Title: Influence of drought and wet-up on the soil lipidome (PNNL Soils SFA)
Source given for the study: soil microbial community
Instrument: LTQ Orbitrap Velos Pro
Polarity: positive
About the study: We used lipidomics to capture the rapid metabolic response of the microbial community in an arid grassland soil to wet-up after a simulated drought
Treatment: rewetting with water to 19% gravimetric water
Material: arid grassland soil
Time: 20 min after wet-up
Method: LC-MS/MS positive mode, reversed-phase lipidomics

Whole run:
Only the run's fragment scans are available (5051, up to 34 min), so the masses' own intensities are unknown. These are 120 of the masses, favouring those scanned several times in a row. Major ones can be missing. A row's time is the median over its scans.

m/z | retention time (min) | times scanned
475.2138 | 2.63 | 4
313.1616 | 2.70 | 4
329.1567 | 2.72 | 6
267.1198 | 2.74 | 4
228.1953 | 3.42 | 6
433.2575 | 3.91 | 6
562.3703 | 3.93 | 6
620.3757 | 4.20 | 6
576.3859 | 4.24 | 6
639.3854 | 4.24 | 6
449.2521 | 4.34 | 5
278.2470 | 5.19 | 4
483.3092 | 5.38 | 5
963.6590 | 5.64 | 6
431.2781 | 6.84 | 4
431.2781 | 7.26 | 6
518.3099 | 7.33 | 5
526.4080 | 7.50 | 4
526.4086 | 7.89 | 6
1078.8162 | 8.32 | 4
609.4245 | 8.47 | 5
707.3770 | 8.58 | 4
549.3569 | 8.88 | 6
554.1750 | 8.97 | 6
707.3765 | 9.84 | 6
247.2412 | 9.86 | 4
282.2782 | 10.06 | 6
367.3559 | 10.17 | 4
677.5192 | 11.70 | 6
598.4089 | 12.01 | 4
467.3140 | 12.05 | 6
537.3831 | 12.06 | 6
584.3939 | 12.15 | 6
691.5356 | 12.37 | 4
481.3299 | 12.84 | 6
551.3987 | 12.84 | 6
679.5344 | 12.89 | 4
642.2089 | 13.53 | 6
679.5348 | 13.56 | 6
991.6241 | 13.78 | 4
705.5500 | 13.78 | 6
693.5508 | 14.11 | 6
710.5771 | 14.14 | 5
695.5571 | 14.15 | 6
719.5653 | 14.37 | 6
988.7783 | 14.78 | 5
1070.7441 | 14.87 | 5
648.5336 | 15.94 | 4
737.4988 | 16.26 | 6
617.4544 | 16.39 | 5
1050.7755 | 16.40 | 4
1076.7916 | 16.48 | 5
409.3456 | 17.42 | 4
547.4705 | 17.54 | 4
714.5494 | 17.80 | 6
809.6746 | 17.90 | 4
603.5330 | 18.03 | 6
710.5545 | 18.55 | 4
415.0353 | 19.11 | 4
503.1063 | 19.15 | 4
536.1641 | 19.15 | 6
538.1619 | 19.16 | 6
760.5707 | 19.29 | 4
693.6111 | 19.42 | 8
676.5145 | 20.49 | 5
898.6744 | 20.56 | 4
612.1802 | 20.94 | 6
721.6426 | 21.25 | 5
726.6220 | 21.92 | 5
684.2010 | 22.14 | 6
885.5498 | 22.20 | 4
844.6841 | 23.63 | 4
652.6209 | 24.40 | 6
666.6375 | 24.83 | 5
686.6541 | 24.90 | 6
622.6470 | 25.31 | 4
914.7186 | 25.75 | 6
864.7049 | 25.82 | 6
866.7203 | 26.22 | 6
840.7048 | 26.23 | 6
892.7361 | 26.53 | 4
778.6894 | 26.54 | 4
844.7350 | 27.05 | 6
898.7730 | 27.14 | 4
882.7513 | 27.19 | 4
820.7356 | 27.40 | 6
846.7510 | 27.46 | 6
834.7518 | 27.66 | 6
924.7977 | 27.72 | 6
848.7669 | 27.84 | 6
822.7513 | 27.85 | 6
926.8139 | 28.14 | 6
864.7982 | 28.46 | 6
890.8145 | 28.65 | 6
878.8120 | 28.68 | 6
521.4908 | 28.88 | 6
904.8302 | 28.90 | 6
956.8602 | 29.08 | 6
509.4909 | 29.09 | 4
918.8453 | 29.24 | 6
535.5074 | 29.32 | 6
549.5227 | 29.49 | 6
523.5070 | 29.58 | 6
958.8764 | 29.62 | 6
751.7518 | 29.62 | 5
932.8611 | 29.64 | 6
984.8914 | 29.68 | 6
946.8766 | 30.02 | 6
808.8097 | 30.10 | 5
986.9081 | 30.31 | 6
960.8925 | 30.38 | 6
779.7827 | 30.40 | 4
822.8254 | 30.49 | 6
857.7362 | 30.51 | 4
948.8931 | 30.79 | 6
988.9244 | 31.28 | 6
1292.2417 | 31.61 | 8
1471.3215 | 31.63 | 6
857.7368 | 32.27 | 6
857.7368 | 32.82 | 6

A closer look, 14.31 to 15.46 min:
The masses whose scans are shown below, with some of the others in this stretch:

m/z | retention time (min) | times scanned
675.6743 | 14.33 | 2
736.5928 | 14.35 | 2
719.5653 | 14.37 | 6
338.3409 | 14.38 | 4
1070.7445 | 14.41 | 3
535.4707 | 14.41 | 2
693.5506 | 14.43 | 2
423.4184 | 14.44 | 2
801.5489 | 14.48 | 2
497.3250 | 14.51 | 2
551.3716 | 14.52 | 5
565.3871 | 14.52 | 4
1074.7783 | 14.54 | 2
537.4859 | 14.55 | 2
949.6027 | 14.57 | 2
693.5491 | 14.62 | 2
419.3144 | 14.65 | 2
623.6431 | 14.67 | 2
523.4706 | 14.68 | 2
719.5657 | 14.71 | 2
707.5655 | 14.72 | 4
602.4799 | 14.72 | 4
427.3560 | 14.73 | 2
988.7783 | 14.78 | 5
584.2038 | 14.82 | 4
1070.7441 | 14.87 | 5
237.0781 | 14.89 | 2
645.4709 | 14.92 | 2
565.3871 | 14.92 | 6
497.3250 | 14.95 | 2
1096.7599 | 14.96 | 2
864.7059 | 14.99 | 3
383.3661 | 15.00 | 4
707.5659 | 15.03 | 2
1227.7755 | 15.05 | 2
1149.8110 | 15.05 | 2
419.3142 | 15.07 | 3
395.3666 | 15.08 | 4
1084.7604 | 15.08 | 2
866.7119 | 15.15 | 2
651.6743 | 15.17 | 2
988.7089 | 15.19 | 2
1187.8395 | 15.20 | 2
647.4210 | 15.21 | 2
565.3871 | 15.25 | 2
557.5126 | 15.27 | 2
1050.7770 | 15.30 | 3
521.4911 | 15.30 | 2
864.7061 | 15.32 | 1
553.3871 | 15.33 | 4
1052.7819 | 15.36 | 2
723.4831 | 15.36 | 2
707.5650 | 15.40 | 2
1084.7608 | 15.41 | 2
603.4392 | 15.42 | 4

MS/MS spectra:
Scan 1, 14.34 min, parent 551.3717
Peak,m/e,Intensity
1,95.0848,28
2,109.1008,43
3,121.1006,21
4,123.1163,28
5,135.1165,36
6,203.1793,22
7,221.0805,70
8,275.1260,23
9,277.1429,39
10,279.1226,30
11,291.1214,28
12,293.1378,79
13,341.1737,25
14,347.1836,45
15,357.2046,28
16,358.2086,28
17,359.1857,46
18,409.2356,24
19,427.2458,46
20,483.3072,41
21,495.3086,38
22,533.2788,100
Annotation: Best ion formula, uncertain: C35H51O5+. Class: Prenol lipids.
Chance of each structure for C35H50O5 [M+H]+: CC(C)=CCCC1(C)C(CC=C(C)C)CC2(CC=C(C)C)C(=O)C1(C(=O)C(C)C)C(=O)C1=C2OC(C)(C)C2OC12 (in silico) 6% | CC(C)=CCCC(C)=CCC12CC3C(C4OC4(C)C)C(CC=C(C)C)(C1=O)C(=O)C(C(=O)C(C)C)(C2=O)C3(C)C 4% | other 90%
Peak assignments: 95.0848 C7H11+ | 109.1008 C8H13+ | 121.1006 C9H13+ | 123.1163 C9H15+ | 135.1165 C10H15+ | 203.1793 C15H23+ | 221.0805 C12H13O4+ | 275.1260 C16H19O4+ | 277.1429 C16H21O4+ | 279.1226 C15H19O5+ | 291.1214 C16H19O5+ | 293.1378 C16H21O5+ | 341.1737 C21H25O4+ | 347.1836 C20H27O5+ | 357.2046 C22H29O4+ | 409.2356 C26H33O4+ | 427.2458 C26H35O5+ | 483.3072 C30H43O5+ (loss of C5H8) | 495.3086 C31H43O5+ (loss of C4H8)

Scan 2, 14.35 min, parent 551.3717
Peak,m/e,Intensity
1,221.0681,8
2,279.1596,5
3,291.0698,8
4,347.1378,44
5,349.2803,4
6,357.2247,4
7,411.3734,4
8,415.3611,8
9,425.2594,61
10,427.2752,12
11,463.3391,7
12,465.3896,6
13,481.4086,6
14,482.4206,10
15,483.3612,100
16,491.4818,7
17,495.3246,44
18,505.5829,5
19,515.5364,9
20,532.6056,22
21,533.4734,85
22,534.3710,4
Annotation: Best ion formula, uncertain: C35H51O5+. A better scan would help confirm this. Much of the strong signal is not assigned to this ion.

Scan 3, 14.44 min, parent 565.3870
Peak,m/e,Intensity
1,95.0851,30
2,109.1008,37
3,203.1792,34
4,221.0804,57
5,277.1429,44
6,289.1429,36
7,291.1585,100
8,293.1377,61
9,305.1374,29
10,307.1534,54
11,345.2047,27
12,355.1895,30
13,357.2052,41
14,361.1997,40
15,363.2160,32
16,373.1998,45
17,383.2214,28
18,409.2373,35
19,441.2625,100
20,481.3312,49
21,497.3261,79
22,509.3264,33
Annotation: Composition C36H53O5+; not identified further. Class: Prenol lipids.
Peak assignments: 95.0851 C7H11+ | 109.1008 C8H13+ | 203.1792 C15H23+ | 221.0804 C12H13O4+ | 277.1429 C16H21O4+ | 289.1429 C17H21O4+ | 291.1585 C17H23O4+ | 293.1377 C16H21O5+ | 305.1374 C17H21O5+ | 307.1534 C17H23O5+ | 345.2047 C21H29O4+ | 355.1895 C22H27O4+ | 357.2052 C22H29O4+ | 361.1997 C21H29O5+ | 363.2160 C21H31O5+ | 373.1998 C22H29O5+ | 383.2214 C24H31O4+ | 409.2373 C26H33O4+ | 441.2625 C27H37O5+ | 481.3312 C31H45O4+ (loss of C5H8O) | 497.3261 C31H45O5+ (loss of C5H8) | 509.3264 C32H45O5+ (loss of C4H8)

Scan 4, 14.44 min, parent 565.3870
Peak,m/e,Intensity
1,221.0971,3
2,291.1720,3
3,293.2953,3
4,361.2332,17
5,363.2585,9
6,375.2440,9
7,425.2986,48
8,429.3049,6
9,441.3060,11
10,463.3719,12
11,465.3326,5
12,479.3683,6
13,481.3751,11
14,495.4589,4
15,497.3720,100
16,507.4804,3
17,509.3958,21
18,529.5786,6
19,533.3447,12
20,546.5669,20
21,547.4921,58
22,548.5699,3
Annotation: Best ion formula, uncertain: C36H53O5+. A better scan would help confirm this. Much of the strong signal is not assigned to this ion.

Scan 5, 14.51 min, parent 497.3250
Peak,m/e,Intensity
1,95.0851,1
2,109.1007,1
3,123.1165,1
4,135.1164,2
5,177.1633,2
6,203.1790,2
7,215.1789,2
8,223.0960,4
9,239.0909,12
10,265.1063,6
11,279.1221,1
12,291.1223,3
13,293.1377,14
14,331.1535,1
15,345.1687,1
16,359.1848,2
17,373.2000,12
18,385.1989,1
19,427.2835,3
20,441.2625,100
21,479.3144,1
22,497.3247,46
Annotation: Formula only (level 4): ion C31H45O5+; adduct uncertain.
Peak assignments: 239.0909 C12H15O5+ | 265.1063 C14H17O5+ | 293.1377 C16H21O5+ | 373.2000 C22H29O5+ | 441.2625 C27H37O5+ (loss of C4H8) | 497.3247 C31H45O5+ precursor

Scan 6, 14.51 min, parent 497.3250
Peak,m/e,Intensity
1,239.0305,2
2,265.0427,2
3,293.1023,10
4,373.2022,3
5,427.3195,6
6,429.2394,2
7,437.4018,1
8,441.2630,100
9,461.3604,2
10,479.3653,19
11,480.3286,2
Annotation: Precursor loses C4H8 to 441.2630. Ranked ion formulas (unconfirmed): C31H45O5+, score 0.37. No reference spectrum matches.

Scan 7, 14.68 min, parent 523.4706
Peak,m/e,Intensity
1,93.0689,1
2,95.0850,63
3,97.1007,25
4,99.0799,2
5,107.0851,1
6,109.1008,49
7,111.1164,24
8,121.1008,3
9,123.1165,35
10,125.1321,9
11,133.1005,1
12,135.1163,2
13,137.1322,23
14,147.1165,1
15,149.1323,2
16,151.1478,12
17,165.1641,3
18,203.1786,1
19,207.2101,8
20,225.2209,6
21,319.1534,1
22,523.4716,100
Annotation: Composition C33H63O4+; not identified further. Class: Glycerolipids.
Peak assignments: 95.0850 C7H11+ | 97.1007 C7H13+ | 109.1008 C8H13+ | 111.1164 C8H15+ | 121.1008 C9H13+ | 123.1165 C9H15+ | 125.1321 C9H17+ | 137.1322 C10H17+ | 151.1478 C11H19+ | 165.1641 C12H21+ | 207.2101 C15H27+ | 225.2209 C15H29O+ | 523.4716 C33H63O4+ precursor

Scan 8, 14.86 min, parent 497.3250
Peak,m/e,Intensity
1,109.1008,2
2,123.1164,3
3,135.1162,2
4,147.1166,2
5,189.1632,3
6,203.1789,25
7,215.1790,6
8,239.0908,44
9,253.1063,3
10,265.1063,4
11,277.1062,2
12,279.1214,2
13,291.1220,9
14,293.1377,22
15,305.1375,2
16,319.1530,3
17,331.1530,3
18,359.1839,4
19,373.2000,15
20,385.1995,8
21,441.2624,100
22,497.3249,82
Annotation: Formula only (level 4): ion C31H45O5+; adduct uncertain.
Peak assignments: 203.1789 C15H23+ | 215.1790 C16H23+ | 239.0908 C12H15O5+ | 291.1220 C16H19O5+ | 293.1377 C16H21O5+ | 373.2000 C22H29O5+ | 385.1995 C23H29O5+ | 441.2624 C27H37O5+ (loss of C4H8) | 497.3249 C31H45O5+ precursor

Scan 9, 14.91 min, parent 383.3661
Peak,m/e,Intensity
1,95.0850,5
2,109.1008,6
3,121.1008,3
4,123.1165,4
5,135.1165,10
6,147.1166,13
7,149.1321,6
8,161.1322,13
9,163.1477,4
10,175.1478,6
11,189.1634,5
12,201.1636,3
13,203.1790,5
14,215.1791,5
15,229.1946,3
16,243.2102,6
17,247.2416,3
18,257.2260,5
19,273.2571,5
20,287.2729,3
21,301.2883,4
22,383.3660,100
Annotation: Composition C28H47+; not identified further. Class: Steroids and steroid derivatives.
Peak assignments: 95.0850 C7H11+ | 109.1008 C8H13+ | 121.1008 C9H13+ | 123.1165 C9H15+ | 135.1165 C10H15+ | 147.1166 C11H15+ | 149.1321 C11H17+ | 161.1322 C12H17+ | 163.1477 C12H19+ | 175.1478 C13H19+ | 189.1634 C14H21+ | 201.1636 C15H21+ | 203.1790 C15H23+ | 215.1791 C16H23+ | 229.1946 C17H25+ | 243.2102 C18H27+ | 247.2416 C18H31+ | 257.2260 C19H29+ | 273.2571 C20H33+ | 287.2729 C21H35+ (loss of C7H12) | 301.2883 C22H37+ (loss of C6H10) | 383.3660 C28H47+ precursor

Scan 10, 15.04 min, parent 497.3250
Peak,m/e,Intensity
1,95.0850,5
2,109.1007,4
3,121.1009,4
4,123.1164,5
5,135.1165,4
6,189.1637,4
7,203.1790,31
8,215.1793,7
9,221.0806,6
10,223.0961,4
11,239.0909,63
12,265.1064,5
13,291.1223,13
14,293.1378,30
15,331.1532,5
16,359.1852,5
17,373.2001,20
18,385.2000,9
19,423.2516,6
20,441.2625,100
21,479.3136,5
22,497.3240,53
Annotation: The ion is best explained as C31H45O5+.
Peak assignments: 95.0850 C7H11+ | 109.1007 C8H13+ | 121.1009 C9H13+ | 123.1164 C9H15+ | 135.1165 C10H15+ | 189.1637 C14H21+ | 203.1790 C15H23+ | 215.1793 C16H23+ | 221.0806 C12H13O4+ | 223.0961 C12H15O4+ | 239.0909 C12H15O5+ | 265.1064 C14H17O5+ | 291.1223 C16H19O5+ | 293.1378 C16H21O5+ | 331.1532 C19H23O5+ | 359.1852 C21H27O5+ | 373.2001 C22H29O5+ | 385.2000 C23H29O5+ | 423.2516 C27H35O4+ (loss of C4H10O) | 441.2625 C27H37O5+ (loss of C4H8) | 479.3136 C31H43O4+ (loss of H2O) | 497.3240 C31H45O5+ precursor

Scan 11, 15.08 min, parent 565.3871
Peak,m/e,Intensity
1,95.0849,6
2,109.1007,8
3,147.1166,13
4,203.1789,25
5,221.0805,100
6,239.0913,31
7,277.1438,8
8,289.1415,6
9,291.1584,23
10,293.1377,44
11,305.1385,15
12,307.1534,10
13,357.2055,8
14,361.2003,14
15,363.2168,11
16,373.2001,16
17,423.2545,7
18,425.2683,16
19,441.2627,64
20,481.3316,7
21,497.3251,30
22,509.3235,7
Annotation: Best ion formula, uncertain: C36H53O5+.
Peak assignments: 95.0849 C7H11+ | 109.1007 C8H13+ | 147.1166 C11H15+ | 203.1789 C15H23+ | 221.0805 C12H13O4+ | 239.0913 C12H15O5+ | 289.1415 C17H21O4+ | 291.1584 C17H23O4+ | 293.1377 C16H21O5+ | 305.1385 C17H21O5+ | 307.1534 C17H23O5+ | 357.2055 C22H29O4+ | 361.2003 C21H29O5+ | 363.2168 C21H31O5+ | 373.2001 C22H29O5+ | 425.2683 C27H37O4+ | 441.2627 C27H37O5+ | 481.3316 C31H45O4+ (loss of C5H8O) | 497.3251 C31H45O5+ (loss of C5H8) | 509.3235 C32H45O5+ (loss of C4H8)

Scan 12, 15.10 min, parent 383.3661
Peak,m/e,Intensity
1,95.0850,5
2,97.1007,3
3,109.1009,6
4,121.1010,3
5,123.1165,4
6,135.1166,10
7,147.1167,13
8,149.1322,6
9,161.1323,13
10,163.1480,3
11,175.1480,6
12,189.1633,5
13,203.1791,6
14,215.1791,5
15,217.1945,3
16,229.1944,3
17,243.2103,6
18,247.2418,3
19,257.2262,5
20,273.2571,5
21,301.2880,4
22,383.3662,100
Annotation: Composition C28H47+; not identified further. Class: Steroids and steroid derivatives.
Peak assignments: 95.0850 C7H11+ | 97.1007 C7H13+ | 109.1009 C8H13+ | 121.1010 C9H13+ | 123.1165 C9H15+ | 135.1166 C10H15+ | 147.1167 C11H15+ | 149.1322 C11H17+ | 161.1323 C12H17+ | 163.1480 C12H19+ | 175.1480 C13H19+ | 189.1633 C14H21+ | 203.1791 C15H23+ | 215.1791 C16H23+ | 217.1945 C16H25+ | 229.1944 C17H25+ | 243.2103 C18H27+ | 247.2418 C18H31+ | 257.2262 C19H29+ | 273.2571 C20H33+ | 301.2880 C22H37+ (loss of C6H10) | 383.3662 C28H47+ precursor

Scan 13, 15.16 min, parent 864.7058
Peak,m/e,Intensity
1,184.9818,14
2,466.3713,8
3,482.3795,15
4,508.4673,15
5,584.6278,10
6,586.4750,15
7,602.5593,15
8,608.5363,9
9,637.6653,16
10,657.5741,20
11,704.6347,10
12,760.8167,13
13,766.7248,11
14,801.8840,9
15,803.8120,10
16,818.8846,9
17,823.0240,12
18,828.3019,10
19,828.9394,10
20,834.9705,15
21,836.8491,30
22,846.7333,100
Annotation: Best ion formula, uncertain: C55H94NO6+. Much of the strong signal is not assigned to this ion.

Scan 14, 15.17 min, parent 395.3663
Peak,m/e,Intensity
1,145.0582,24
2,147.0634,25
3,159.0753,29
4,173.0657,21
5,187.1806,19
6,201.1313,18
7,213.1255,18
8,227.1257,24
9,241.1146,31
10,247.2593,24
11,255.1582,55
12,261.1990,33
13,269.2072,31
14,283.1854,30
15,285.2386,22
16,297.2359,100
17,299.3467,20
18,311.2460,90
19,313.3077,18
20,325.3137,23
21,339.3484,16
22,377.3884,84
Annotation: Best ion formula, uncertain: C29H47+. A better scan would help confirm this. Much of the strong signal is not assigned to this ion.

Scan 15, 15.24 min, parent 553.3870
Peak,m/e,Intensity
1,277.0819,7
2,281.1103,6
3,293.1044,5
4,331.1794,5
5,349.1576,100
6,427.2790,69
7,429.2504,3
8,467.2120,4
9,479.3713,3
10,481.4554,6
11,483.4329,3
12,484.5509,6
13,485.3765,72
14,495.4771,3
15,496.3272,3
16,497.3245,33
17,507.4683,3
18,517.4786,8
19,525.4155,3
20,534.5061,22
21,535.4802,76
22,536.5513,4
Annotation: Best ion formula, uncertain: C35H53O5+. A better scan would help confirm this. Much of the strong signal is not assigned to this ion.

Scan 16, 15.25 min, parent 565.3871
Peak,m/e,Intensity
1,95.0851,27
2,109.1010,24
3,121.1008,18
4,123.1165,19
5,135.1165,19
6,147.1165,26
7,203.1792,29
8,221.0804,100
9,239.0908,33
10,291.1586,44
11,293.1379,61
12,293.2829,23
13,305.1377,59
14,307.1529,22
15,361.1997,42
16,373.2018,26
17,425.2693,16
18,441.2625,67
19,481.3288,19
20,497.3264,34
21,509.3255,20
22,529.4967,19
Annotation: Best ion formula, uncertain: C36H53O5+.
Peak assignments: 95.0851 C7H11+ | 109.1010 C8H13+ | 121.1008 C9H13+ | 123.1165 C9H15+ | 135.1165 C10H15+ | 147.1165 C11H15+ | 203.1792 C15H23+ | 221.0804 C12H13O4+ | 239.0908 C12H15O5+ | 291.1586 C17H23O4+ | 293.1379 C16H21O5+ | 293.2829 C20H37O+ | 305.1377 C17H21O5+ | 307.1529 C17H23O5+ | 361.1997 C21H29O5+ | 441.2625 C27H37O5+ | 481.3288 C31H45O4+ (loss of C5H8O) | 497.3264 C31H45O5+ (loss of C5H8) | 509.3255 C32H45O5+ (loss of C4H8)

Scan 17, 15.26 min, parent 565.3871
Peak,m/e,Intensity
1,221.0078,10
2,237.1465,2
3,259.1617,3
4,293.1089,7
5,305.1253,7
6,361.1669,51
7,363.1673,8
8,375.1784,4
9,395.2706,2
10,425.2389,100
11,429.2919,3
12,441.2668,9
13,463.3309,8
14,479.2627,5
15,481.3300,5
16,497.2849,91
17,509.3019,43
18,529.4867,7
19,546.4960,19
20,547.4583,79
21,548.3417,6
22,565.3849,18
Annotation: Best ion formula, uncertain: C36H53O5+. A better scan would help confirm this. Much of the strong signal is not assigned to this ion.

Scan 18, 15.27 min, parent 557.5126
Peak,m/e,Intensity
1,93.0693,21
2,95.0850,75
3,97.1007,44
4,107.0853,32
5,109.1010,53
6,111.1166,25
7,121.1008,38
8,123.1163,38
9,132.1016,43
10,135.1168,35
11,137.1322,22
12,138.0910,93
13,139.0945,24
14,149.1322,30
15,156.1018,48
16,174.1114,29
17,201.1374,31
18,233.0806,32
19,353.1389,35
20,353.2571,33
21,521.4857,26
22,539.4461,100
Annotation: Best ion formula, uncertain: C34H69O5+. A better scan would help confirm this.

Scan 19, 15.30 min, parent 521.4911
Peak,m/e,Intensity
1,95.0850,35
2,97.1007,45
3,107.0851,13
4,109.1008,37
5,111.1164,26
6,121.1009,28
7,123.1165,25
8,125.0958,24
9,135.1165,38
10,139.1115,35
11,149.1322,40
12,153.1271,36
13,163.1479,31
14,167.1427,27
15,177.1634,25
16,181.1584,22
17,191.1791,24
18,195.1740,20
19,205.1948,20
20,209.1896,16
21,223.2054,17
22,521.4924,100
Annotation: Ranked ion formulas (unconfirmed): C34H65O3+, score 0.90. Under C34H65O3+: fragment formulas: 223.2054 C15H27O+, 209.1896 C14H25O+, 205.1948 C15H25+, 195.1740 C13H23O+, 191.1791 C14H23+, 181.1584 C12H21O+, 177.1634 C13H21+, 167.1427 C11H19O+, 163.1479 C12H19+, 153.1271 C10H17O+, 149.1322 C11H17+, 139.1115 C9H15O+, 135.1165 C10H15+, 125.0958 C8H13O+, 123.1165 C9H15+, 121.1009 C9H13+, 111.1164 C8H15+, 109.1008 C8H13+, 107.0851 C8H11+, 97.1007 C7H13+, 95.0850 C7H11+. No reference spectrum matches.

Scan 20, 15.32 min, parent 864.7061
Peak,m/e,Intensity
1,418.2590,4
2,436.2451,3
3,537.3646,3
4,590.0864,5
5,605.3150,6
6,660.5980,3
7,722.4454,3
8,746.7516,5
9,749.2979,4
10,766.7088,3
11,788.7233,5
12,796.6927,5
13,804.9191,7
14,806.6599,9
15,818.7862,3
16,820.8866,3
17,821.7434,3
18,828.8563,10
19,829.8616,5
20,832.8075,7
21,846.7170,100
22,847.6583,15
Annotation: Best ion formula, uncertain: C55H94NO6+. Much of the strong signal is not assigned to this ion.

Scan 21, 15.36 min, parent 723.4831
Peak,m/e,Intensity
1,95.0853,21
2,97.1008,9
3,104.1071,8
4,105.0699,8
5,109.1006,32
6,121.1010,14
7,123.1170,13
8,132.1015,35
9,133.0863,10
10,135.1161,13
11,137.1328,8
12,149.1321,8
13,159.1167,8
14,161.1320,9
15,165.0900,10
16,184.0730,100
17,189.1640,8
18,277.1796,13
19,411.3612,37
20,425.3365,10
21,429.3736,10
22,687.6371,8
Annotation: Fragments with one fitting formula: 161.1320 C12H17+, 159.1167 C12H15+, 149.1321 C11H17+, 135.1161 C10H15+, 132.1015 C6H14NO2+, 123.1170 C9H15+, 121.1010 C9H13+, 109.1006 C8H13+, 105.0699 C8H9+, 104.1071 C5H14NO+, 97.1008 C7H13+, 95.0853 C7H11+. Formula: undetermined. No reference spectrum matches.

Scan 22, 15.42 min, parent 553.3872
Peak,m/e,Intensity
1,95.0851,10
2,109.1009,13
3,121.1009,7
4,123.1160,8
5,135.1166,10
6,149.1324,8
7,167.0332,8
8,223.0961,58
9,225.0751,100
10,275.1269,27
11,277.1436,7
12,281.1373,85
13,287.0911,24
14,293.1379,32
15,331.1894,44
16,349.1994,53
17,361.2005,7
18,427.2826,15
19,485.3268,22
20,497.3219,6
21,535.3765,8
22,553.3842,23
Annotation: Ion C35H53O5+, likely [M+H]+ of C35H52O5; structure open. Class: Prenol lipids.
Peak assignments: 95.0851 C7H11+ | 109.1009 C8H13+ | 121.1009 C9H13+ | 123.1160 C9H15+ | 135.1166 C10H15+ | 149.1324 C11H17+ | 167.0332 C8H7O4+ | 223.0961 C12H15O4+ | 225.0751 C11H13O5+ | 275.1269 C16H19O4+ | 277.1436 C16H21O4+ | 281.1373 C15H21O5+ | 287.0911 C16H15O5+ | 293.1379 C16H21O5+ | 331.1894 C20H27O4+ | 349.1994 C20H29O5+ | 361.2005 C21H29O5+ | 427.2826 C27H39O4+ | 535.3765 C35H51O4+ (loss of H2O) | 553.3842 C35H53O5+ precursor

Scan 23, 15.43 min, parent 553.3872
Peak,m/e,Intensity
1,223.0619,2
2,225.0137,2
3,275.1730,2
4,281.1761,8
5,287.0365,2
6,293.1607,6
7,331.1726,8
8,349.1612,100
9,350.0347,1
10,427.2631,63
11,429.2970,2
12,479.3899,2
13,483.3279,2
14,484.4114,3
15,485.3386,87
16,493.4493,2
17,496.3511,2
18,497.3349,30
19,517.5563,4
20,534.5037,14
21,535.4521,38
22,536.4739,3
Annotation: Best ion formula, uncertain: C35H53O5+. A better scan would help confirm this. Much of the strong signal is not assigned to this ion.

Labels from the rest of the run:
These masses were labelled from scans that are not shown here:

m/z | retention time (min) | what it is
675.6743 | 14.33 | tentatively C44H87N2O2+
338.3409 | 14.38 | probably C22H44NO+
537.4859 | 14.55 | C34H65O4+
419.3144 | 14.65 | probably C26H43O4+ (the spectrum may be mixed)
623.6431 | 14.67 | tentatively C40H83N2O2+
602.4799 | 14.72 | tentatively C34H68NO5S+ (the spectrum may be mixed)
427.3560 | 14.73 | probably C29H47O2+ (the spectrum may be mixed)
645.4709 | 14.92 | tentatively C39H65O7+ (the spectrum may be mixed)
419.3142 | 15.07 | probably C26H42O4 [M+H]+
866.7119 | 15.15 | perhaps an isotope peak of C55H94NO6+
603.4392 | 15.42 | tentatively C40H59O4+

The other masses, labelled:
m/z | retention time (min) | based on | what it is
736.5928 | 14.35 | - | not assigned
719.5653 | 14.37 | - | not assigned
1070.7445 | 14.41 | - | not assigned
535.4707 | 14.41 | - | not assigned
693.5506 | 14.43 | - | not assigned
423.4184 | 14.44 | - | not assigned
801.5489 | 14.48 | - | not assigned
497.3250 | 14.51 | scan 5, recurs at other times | C31H45O5+ (perhaps background, or a peak's tail)
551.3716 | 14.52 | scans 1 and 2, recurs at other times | tentatively C35H51O5+ (perhaps background, or a peak's tail)
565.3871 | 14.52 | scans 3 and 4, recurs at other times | C36H53O5+ (perhaps background, or a peak's tail)
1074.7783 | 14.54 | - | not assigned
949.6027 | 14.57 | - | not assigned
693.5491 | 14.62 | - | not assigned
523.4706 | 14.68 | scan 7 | C33H63O4+
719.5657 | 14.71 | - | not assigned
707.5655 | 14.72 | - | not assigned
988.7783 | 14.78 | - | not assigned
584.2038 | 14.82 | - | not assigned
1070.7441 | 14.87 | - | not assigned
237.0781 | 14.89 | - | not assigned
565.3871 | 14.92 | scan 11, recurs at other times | tentatively C36H53O5+ (perhaps background, or a peak's tail)
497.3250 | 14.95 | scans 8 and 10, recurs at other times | C31H45O5+ (perhaps background, or a peak's tail)
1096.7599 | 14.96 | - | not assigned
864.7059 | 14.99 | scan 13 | tentatively C55H94NO6+ (the spectrum may be mixed)
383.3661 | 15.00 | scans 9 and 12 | C28H47+
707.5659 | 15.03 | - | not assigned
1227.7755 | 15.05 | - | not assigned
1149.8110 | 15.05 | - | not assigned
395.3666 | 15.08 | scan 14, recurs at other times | tentatively C29H47+ (the spectrum may be mixed) (perhaps background, or a peak's tail)
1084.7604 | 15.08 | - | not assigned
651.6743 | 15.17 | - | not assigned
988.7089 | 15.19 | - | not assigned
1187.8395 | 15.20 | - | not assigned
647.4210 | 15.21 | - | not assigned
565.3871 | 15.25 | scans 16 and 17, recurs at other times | tentatively C36H53O5+ (perhaps background, or a peak's tail)
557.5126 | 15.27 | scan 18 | tentatively C34H69O5+
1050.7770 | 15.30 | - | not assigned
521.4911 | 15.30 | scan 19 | not assigned
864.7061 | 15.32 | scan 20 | tentatively C55H94NO6+ (the spectrum may be mixed)
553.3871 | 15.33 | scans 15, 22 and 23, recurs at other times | probably C35H52O5 [M+H]+ (perhaps background, or a peak's tail)
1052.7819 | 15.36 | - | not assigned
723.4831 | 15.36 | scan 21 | not assigned
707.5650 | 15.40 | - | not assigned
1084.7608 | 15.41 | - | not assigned